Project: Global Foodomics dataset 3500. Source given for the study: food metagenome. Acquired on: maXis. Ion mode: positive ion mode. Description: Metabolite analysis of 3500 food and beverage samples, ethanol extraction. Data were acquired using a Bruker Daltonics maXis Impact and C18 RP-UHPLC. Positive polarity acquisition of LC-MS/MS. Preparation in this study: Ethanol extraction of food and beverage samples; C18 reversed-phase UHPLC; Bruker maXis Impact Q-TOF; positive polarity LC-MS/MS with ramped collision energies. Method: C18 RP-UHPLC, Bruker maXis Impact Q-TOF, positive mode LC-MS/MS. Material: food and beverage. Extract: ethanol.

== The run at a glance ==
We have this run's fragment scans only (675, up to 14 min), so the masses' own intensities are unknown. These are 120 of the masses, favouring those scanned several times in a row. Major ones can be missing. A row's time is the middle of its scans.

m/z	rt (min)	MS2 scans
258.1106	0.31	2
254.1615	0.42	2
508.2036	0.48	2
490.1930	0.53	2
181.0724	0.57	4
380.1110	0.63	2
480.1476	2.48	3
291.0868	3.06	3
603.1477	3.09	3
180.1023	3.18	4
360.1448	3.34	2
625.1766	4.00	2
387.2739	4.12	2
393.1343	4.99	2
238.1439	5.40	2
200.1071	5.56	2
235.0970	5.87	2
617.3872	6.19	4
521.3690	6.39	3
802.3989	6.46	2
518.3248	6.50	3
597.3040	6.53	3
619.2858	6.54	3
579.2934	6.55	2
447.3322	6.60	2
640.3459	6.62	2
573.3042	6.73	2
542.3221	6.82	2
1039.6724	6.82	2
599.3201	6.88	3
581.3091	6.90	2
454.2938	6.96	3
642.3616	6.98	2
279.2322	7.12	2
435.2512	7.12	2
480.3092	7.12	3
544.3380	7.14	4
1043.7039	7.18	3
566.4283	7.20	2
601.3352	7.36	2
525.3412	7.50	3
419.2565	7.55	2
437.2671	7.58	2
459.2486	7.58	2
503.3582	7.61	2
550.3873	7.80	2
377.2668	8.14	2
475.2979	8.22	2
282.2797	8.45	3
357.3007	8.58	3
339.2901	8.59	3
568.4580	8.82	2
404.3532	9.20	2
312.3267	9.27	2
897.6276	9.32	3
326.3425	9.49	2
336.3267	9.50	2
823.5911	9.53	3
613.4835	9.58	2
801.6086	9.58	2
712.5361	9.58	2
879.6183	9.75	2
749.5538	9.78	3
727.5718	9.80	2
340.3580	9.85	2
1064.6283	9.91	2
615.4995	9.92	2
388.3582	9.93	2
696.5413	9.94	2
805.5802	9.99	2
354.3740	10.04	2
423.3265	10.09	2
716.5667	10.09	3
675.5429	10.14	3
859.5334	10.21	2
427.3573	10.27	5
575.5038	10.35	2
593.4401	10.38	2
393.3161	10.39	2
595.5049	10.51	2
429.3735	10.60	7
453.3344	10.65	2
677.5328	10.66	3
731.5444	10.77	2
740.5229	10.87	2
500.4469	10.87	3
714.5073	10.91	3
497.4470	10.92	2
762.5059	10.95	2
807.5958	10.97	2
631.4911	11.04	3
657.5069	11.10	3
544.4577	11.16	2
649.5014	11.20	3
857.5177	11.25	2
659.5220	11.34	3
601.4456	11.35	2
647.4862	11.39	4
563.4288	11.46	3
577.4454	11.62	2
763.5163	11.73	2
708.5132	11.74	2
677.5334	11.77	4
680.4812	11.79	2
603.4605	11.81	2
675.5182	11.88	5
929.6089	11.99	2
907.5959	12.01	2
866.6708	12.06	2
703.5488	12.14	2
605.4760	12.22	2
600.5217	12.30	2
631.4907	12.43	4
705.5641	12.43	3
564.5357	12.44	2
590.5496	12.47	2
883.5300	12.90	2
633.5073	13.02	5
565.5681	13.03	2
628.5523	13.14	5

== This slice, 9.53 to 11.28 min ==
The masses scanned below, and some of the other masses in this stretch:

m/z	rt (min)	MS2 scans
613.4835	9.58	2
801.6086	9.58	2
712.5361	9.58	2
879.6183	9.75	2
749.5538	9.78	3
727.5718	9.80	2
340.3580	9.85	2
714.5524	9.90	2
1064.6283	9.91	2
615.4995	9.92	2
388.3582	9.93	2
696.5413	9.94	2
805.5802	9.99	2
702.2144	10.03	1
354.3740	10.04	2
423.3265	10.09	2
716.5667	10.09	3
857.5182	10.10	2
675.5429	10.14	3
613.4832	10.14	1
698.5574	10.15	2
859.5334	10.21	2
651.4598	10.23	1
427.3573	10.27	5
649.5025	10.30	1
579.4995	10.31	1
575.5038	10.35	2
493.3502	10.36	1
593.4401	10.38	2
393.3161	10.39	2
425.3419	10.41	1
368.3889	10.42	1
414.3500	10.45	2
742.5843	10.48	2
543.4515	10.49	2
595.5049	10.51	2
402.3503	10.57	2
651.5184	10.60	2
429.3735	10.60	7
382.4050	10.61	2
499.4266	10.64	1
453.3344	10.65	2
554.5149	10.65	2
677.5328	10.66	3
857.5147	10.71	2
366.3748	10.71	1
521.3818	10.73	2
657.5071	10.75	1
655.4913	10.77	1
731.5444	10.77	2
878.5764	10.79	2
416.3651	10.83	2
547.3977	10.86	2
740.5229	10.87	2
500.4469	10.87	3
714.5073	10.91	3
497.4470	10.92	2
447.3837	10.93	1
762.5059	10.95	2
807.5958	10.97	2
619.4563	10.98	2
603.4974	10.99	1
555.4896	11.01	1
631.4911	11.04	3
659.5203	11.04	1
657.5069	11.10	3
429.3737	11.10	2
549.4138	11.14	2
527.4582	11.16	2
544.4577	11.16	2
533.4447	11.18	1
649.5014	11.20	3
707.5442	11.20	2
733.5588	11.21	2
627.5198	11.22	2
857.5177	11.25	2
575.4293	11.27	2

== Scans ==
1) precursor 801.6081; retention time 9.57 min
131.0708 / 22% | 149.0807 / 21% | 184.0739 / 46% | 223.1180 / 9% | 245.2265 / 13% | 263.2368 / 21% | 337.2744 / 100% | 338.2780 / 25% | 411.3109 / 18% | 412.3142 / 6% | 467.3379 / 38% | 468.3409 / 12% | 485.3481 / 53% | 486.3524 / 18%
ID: Fragments with one fitting formula: 131.0708 C6H11O3+. No confident formula. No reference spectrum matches.

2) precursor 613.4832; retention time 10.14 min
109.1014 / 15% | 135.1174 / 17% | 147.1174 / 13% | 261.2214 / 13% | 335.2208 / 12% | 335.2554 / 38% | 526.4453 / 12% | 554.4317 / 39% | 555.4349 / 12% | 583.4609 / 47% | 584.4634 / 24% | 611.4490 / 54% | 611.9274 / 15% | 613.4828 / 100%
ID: Best ion formula, uncertain: C39H65O5+.

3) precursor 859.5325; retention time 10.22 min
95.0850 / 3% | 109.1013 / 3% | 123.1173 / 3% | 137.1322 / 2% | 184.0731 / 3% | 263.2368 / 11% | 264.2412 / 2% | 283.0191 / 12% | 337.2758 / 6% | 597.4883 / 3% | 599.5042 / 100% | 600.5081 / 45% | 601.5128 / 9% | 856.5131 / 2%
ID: Tentatively the lipid PI 36:4 (C45H79O13P, [M+H]+).
Fragment ions: 337.2758 C21H37O3+ | 599.5042 C39H67O4+

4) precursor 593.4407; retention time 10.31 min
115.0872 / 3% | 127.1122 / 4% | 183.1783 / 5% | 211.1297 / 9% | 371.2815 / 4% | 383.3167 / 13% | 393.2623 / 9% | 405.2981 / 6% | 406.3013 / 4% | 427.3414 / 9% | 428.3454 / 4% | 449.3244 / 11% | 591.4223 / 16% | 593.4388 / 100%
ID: Best ion formula, uncertain: C33H62NaO7+. Another ion of the same compound would help confirm this.
Fragment ions: 127.1122 C8H15O+ | 371.2815 C21H39O5+ | 383.3167 C23H43O4+ | 393.2623 C21H38NaO5+ | 405.2981 C23H42NaO4+ (loss of C10H20O3) | 427.3414 C23H48NaO5+ (loss of C10H14O2) | 449.3244 C25H46NaO5+ (loss of C8H16O2) | 593.4388 C33H62NaO7+ (precursor)

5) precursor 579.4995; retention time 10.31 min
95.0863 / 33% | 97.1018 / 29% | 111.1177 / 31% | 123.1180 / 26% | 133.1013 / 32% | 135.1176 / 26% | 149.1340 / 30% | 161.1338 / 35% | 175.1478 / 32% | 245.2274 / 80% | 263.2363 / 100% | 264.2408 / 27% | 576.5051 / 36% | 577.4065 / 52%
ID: Ion formula C36H67O5+; adduct and structure open. This scan alone may not settle the call.
Fragment ions: 95.0863 C7H11+ | 97.1018 C7H13+ | 111.1177 C8H15+ | 123.1180 C9H15+ | 133.1013 C10H13+ | 135.1176 C10H15+ | 149.1340 C11H17+ | 161.1338 C12H17+ | 245.2274 C18H29+

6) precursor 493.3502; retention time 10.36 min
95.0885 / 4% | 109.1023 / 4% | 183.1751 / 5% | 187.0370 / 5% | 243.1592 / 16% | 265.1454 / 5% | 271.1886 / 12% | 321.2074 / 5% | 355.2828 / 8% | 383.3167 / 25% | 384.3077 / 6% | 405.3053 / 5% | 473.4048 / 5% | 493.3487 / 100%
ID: Ranked ion formulas (unconfirmed): C27H50NaO6+, score 0.10. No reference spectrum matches.

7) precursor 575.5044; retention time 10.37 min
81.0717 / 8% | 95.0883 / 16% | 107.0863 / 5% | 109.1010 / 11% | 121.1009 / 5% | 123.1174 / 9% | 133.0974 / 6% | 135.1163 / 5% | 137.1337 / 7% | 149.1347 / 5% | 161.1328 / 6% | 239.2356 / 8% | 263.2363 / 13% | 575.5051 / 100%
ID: Best ion formula, uncertain: C37H67O4+. The call may need more than this one scan.

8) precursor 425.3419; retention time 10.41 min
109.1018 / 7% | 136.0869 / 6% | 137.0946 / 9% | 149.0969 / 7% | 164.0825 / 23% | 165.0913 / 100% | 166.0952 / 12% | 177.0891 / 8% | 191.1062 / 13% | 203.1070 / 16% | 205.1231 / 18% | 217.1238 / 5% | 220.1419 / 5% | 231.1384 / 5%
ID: [M+H]+ of C29H44O2; best candidate, uncertain: alpha-Tocotrienol, CC(C)=CCCC(C)=CCCC(C)=CCCC1(C)CCc2c(C)c(O)c(C)c(C)c2O1.
Fragment ions: 109.1018 C8H13+ | 149.0969 C10H13O+ | 165.0913 C10H13O2+ | 203.1070 C13H15O2+ | 205.1231 C13H17O2+ | 217.1238 C14H17O2+ | 231.1384 C15H19O2+ (loss of C14H26)
Candidates for C29H44O2 [M+H]+, with the chance of each: 0.57 alpha-Tocotrienol, CC(C)=CCCC(C)=CCCC(C)=CCCC1(C)CCc2c(C)c(O)c(C)c(C)c2O1 | 0.07 C=CC(=C(C)CCC=C(C)CCCC(C)C)C1(C)CCc2c(C)c(O)c(C)c(C)c2O1 | 0.36 none of these

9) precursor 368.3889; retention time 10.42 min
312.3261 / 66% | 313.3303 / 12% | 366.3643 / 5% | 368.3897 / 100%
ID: Ion formula C24H50NO+; adduct and structure open.

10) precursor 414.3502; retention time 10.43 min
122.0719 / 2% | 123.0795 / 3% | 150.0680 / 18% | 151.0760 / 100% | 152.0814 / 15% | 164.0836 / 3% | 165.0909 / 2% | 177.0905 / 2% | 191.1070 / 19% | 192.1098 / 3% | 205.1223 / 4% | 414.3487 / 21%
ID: Ranked ion formulas (unconfirmed): C24H49NO2P+, score 0.18. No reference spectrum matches.

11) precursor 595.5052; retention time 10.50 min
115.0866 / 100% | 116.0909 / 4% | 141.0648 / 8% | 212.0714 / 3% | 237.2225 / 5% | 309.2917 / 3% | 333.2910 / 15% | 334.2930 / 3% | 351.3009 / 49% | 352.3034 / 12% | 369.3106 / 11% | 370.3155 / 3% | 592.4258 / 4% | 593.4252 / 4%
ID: Ion C35H67N2O5+, likely [M+H]+ of C35H66N2O5; structure open.
Fragment ions: 115.0866 C5H11N2O+ | 237.2225 C16H29O+ | 333.2910 C21H37N2O+ | 351.3009 C21H39N2O2+
Candidates for C35H66N2O5 [M+H]+, with the chance of each: 0.27 CCCCC=CCCCCCCCC(=O)OC(CCCCCCCC)CCCCCCC(=O)NC(CCCN)C(=O)O | 0.05 CCCCCCCCCCCCCC(CC(=O)NC1CCCNC1=O)OC(=O)CC(O)CCCCCCCCCCC (in silico) | 0.04 CCCCC=CCCCCCCCC(=O)OC(CCCCCCCCCCCCC)CC(=O)NC(CCCN)C(=O)O (in silico) | 0.64 none of these

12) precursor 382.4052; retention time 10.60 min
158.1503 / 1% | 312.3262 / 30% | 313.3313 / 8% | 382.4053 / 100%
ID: Ion formula C25H52NO+; adduct and structure open.

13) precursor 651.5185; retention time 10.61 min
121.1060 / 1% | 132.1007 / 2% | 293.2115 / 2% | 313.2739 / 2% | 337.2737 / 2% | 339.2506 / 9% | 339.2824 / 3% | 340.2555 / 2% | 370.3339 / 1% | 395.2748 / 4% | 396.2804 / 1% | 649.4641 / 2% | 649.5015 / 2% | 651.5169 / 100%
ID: No confident formula. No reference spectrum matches.

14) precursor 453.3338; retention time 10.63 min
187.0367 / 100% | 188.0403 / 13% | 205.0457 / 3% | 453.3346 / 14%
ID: Best ion formula, uncertain: C28H46NaO3+.
Fragment ions: 187.0367 C9H8NaO3+ | 453.3346 C28H46NaO3+ (precursor)
Candidates for C28H46O3 [M+Na]+, with the chance of each: 0.11 Cc1c(O)cc2c(c1C=O)OC(C)(CCCC(C)CCCC(C)CCCC(C)C)CC2 | 0.10 Cc1cc(O)c(C=O)c2c1OC(C)(CCCC(C)CCCC(C)CCCC(C)C)CC2 | 0.06 CC(=O)c1c(O)ccc2c1OC(C)(CCCC(C)CCCC(C)CCCC(C)C)CC2 | 0.04 CC(=O)c1cc2c(cc1O)OC(C)(CCCC(C)CCCC(C)CCCC(C)C)CC2 | 0.69 none of these

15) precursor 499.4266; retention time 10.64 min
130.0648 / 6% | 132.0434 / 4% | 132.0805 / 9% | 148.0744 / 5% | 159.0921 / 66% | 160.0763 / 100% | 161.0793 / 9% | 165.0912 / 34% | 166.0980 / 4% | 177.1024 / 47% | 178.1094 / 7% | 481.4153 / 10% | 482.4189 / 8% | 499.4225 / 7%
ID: [M+H]+ of C32H54N2O2; probably N-behenoyl-5-hydroxytryptamide, CCCCCCCCCCCCCCCCCCCCCC(=O)NCCc1c[nH]c2ccc(O)cc12 or a near isomer.
Fragment ions: 130.0648 C9H8N+ | 132.0805 C9H10N+ | 159.0921 C10H11N2+ | 160.0763 C10H10NO+ | 165.0912 C10H13O2+ | 177.1024 C10H13N2O+ | 499.4225 C32H55N2O2+ (precursor)

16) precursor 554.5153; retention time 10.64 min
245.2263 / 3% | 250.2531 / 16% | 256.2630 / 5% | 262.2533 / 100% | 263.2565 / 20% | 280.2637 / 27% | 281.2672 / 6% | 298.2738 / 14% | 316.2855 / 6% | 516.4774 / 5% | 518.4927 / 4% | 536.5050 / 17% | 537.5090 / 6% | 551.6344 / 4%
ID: Tentatively the lipid Cer 34:1;O3 (C34H67NO4, [M+H]+).
Fragment ions: 250.2531 C17H32N+ | 262.2533 C18H32N+ | 280.2637 C18H34NO+ | 316.2855 C18H38NO3+ | 536.5050 C34H66NO3+ (loss of H2O)

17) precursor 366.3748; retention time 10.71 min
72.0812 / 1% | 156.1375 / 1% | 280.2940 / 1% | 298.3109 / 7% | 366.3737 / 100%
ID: Ion C24H48NO+, likely [M+H]+ of C24H47NO; structure open. This scan alone may not settle the call.
Fragment ions: 72.0812 C4H10N+ | 298.3109 C19H40NO+ (loss of C5H8) | 366.3737 C24H48NO+ (precursor)
Candidates for C24H47NO [M+H]+, with the chance of each: 0.12 CCCCCCCCCCCCCCCCCCC(=O)NC1CCCC1 (in silico) | 0.07 amylamine-C19:1, CCCCCCCCC=CCCCCCCCCC(=O)NCCCCC | 0.81 none of these

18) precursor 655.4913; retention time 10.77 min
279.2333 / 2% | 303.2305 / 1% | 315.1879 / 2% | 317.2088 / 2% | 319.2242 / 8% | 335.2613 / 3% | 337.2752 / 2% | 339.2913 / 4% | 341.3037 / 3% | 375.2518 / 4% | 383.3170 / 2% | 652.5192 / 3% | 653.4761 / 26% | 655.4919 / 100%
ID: Best ion formula, uncertain: C39H68NaO6+.

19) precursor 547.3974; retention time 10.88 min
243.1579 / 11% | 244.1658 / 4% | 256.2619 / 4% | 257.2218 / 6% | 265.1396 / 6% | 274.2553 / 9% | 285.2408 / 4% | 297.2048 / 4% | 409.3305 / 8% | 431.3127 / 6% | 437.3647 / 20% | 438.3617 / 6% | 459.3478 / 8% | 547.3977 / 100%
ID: Ion formula C31H56NaO6+; adduct and structure open. Another ion of the same compound would help confirm this.

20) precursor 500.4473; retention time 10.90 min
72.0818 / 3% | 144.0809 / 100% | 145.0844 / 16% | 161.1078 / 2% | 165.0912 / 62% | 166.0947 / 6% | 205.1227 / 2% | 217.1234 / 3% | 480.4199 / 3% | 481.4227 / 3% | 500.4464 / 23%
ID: Best ion formula, uncertain: C33H58NO2+.
Fragment ions: 144.0809 C10H10N+ | 165.0912 C10H13O2+

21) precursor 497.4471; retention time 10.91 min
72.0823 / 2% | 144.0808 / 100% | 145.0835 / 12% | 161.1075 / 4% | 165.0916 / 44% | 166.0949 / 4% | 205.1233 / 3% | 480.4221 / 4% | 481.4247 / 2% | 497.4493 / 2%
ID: Tentatively Tricosanoic acid tryptamide, CCCCCCCCCCCCCCCCCCCCCCC(=O)NCCc1c[nH]c2ccccc12 or a related isomer (C33H56N2O, [M+H]+).
Fragment ions: 144.0808 C10H10N+ | 161.1075 C10H13N2+ | 480.4221 C33H54NO+ (loss of NH3) | 497.4493 C33H57N2O+ (precursor)

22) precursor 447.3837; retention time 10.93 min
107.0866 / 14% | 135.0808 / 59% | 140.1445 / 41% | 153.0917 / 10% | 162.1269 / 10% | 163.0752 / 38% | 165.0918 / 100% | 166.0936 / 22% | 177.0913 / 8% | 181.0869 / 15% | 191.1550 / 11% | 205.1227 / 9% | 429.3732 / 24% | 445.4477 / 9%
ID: Ion C29H51O3+, likely [M+H]+ of C29H50O3; structure open.
Fragment ions: 107.0866 C8H11+ | 135.0808 C9H11O+ | 153.0917 C9H13O2+ | 163.0752 C10H11O2+ | 165.0918 C10H13O2+ | 177.0913 C11H13O2+ | 181.0869 C10H13O3+ | 205.1227 C13H17O2+ | 429.3732 C29H49O2+ (loss of H2O)
Candidates for C29H50O3 [M+H]+, with the chance of each: 0.50 Tocopherylquinone, CC1=C(C)C(=O)C(CCC(C)(O)CCCC(C)CCCC(C)CCCC(C)C)=C(C)C1=O | 0.06 CC1=C(C)C(=O)C2(CCC(C)CCCC(C)CCCC(C)CCCC(C)C)OC2(C)C1=O | 0.06 CC1=C(C)C2=C(CCC(C)(CCCC(C)CCCC(C)CCCC(C)C)O2)C(C)(O)C1=O | 0.05 Cc1c(O)c(C)c2c(c1CO)OC(C)(CCCC(C)CCCC(C)CCCC(C)C)CC2 | 0.04 CC1=C(C)C(C)(O)C(=O)C2=C1OC(C)(CCCC(C)CCCC(C)CCCC(C)C)CC2 | 0.29 none of these

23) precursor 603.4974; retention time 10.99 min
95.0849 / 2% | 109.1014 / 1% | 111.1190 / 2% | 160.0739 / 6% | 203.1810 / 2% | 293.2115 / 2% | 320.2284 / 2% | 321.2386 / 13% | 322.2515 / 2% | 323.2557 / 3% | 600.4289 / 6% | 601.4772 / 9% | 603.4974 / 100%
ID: Best ion formula, uncertain: C36H68NaO5+. This scan alone may not settle the call.

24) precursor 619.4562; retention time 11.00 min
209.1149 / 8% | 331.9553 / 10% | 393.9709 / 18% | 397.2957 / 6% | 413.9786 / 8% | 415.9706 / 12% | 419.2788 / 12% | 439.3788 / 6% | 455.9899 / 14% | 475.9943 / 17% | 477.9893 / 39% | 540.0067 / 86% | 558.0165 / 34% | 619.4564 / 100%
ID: Best ion formula, uncertain: C35H64NaO7+. This scan alone may not settle the call. Some main peaks are unassigned, so the spectrum may be mixed.

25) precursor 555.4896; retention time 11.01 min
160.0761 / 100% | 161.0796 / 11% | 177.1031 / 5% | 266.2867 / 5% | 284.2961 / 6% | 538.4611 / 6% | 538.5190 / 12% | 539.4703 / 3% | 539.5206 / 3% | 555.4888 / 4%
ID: [M+H]+ of C36H62N2O2; probably N-[2-(5-hydroxy-1H-indol-3-yl)ethyl]hexacosanamide, CCCCCCCCCCCCCCCCCCCCCCCCCC(=O)NCCc1c[nH]c2ccc(O)cc12 or a near isomer.
Fragment ions: 160.0761 C10H10NO+ | 177.1031 C10H13N2O+ | 284.2961 C18H38NO+ | 555.4888 C36H63N2O2+ (precursor)

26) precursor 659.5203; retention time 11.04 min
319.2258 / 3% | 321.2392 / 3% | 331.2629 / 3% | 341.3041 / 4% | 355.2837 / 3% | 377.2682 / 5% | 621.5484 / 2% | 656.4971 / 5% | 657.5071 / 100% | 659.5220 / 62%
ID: Ion formula C39H72NaO6+; adduct and structure open.

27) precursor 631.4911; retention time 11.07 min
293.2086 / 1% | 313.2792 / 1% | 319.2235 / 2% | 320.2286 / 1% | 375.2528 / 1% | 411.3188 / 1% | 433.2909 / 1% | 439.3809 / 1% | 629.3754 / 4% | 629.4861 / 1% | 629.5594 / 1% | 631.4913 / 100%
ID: Ion formula C37H68NaO6+; adduct and structure open.

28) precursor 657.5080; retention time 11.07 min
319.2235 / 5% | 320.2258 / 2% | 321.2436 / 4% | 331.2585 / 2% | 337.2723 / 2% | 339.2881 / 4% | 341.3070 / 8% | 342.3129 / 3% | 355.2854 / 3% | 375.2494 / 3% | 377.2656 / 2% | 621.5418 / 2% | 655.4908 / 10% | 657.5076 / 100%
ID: Ion formula C39H70NaO6+; adduct and structure open. This scan alone may not settle the call.

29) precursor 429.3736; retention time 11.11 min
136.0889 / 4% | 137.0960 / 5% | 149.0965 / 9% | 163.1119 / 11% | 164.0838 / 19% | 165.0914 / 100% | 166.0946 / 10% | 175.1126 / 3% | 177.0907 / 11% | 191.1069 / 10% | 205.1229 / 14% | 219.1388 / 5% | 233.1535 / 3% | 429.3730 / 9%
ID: Ion C29H49O2+, likely [M+H]+ of C29H48O2; structure open. Class: Prenol lipids.
Fragment ions: 137.0960 C9H13O+ | 149.0965 C10H13O+ | 163.1119 C11H15O+ | 164.0838 C10H12O2+• | 165.0914 C10H13O2+ | 191.1069 C12H15O2+ | 205.1229 C13H17O2+ | 219.1388 C14H19O2+ | 429.3730 C29H49O2+ (precursor)

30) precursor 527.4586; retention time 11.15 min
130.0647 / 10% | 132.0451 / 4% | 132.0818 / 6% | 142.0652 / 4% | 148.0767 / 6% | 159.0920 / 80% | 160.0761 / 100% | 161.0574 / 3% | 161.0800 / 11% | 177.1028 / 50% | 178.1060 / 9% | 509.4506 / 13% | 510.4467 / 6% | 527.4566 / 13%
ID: [M+H]+ of C34H58N2O2; probably N-lignoceroyl-5-hydroxytryptamide, CCCCCCCCCCCCCCCCCCCCCCCC(=O)NCCc1c[nH]c2ccc(O)cc12 or a near isomer.
Fragment ions: 132.0451 C8H6NO+ | 132.0818 C9H10N+ | 142.0652 C10H8N+ | 148.0767 C9H10NO+ | 159.0920 C10H11N2+ | 160.0761 C10H10NO+ | 177.1028 C10H13N2O+ | 509.4506 C34H57N2O+ (loss of H2O) | 527.4566 C34H59N2O2+ (precursor)

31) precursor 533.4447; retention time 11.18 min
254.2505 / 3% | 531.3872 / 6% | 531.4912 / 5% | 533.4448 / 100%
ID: Ion formula C34H58N2NaO+; adduct and structure open. Another ion of the same compound would help confirm this.

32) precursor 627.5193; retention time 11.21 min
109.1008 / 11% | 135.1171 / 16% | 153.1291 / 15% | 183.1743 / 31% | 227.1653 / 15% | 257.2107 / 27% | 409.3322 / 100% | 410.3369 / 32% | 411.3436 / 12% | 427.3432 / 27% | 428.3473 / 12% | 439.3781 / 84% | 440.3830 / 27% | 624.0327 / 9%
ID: Best ion formula, uncertain: C37H71O7+.

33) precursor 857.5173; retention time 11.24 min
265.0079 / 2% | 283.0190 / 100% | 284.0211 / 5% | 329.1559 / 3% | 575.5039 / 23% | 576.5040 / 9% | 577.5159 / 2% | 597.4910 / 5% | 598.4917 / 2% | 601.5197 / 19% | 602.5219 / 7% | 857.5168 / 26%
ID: Ion formula C43H79NaO13P+; adduct and structure open.

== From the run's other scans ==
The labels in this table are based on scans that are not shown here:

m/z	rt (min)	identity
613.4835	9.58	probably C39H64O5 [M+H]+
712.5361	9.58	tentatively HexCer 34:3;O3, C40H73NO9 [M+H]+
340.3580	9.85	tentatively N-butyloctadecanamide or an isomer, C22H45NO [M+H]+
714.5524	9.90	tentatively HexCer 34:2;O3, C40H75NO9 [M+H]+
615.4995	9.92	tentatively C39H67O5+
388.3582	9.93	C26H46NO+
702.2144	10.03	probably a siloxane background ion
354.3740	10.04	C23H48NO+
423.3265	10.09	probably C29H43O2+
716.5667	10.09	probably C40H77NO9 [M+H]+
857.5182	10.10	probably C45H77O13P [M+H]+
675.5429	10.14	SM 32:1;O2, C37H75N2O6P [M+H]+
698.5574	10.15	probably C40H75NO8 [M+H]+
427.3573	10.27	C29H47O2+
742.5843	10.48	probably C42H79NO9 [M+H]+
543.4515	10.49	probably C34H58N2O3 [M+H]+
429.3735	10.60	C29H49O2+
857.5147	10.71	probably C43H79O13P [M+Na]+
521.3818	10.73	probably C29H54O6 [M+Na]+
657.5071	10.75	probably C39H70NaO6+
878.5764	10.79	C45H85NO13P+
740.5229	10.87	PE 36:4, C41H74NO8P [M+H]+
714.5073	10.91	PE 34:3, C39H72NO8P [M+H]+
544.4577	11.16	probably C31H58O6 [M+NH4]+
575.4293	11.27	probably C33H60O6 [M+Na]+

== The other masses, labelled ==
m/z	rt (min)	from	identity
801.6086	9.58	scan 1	not assigned
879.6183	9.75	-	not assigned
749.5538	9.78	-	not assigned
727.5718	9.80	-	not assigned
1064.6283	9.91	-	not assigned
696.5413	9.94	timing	probably [M+H-H2O]+ of the molecule that gives 714.5524 (tentatively HexCer 34:2;O3)
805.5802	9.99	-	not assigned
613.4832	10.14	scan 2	tentatively C39H65O5+
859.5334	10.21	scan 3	tentatively PI 36:4, C45H79O13P [M+H]+
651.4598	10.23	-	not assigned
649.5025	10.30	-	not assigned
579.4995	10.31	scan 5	probably C36H67O5+
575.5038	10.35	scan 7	tentatively C37H67O4+
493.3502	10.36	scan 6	not assigned
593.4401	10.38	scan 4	tentatively C33H62NaO7+
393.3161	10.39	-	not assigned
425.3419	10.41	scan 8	tentatively alpha-Tocotrienol, C29H44O2 [M+H]+
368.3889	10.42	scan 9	probably C24H50NO+
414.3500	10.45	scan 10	not assigned
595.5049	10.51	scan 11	probably C35H66N2O5 [M+H]+
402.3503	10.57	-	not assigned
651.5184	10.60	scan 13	not assigned
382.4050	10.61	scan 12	probably C25H52NO+
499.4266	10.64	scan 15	likely N-behenoyl-5-hydroxytryptamide or an isomer, C32H54N2O2 [M+H]+
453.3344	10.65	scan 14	tentatively C28H46NaO3+
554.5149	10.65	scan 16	tentatively Cer 34:1;O3, C34H67NO4 [M+H]+
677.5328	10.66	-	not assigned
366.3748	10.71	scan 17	probably C24H47NO [M+H]+
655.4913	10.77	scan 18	tentatively C39H68NaO6+
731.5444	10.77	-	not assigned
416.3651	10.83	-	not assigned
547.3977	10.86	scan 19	probably C31H56NaO6+
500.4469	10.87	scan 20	tentatively C33H58NO2+
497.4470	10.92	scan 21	tentatively Tricosanoic acid tryptamide or an isomer, C33H56N2O [M+H]+
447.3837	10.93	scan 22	probably C29H50O3 [M+H]+
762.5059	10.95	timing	probably [M+Na]+ of the molecule that gives 740.5229 (PE 36:4)
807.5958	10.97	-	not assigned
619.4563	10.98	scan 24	tentatively C35H64NaO7+ (the spectrum may be mixed)
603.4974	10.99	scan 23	tentatively C36H68NaO5+
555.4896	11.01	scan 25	likely N-[2-(5-hydroxy-1H-indol-3-yl)ethyl]hexacosanamide or an isomer, C36H62N2O2 [M+H]+
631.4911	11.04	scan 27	probably C37H68NaO6+
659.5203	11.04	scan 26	probably C39H72NaO6+
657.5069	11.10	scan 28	probably C39H70NaO6+
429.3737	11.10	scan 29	probably C29H48O2 [M+H]+
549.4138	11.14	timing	probably [M+Na]+ of the molecule that gives 544.4577 (C31H58O6)
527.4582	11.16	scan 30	likely N-lignoceroyl-5-hydroxytryptamide or an isomer, C34H58N2O2 [M+H]+
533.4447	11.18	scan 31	probably C34H58N2NaO+
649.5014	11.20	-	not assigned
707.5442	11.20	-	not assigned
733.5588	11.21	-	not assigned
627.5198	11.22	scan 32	tentatively C37H71O7+
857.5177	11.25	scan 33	probably C43H79NaO13P+

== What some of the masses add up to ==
- At 9.90 min, 2 masses probably come from one molecule, tentatively HexCer 34:2;O3 (C40H75NO9): 714.5524 [M+H]+ and 696.5413 [M+H-H2O]+.
- At 10.87 min, 2 masses probably come from one molecule, PE 36:4 (C41H74NO8P): 740.5229 [M+H]+ and 762.5059 [M+Na]+.
- At 11.16 min, 2 masses probably come from one molecule, C31H58O6: 544.4577 [M+NH4]+ and 549.4138 [M+Na]+.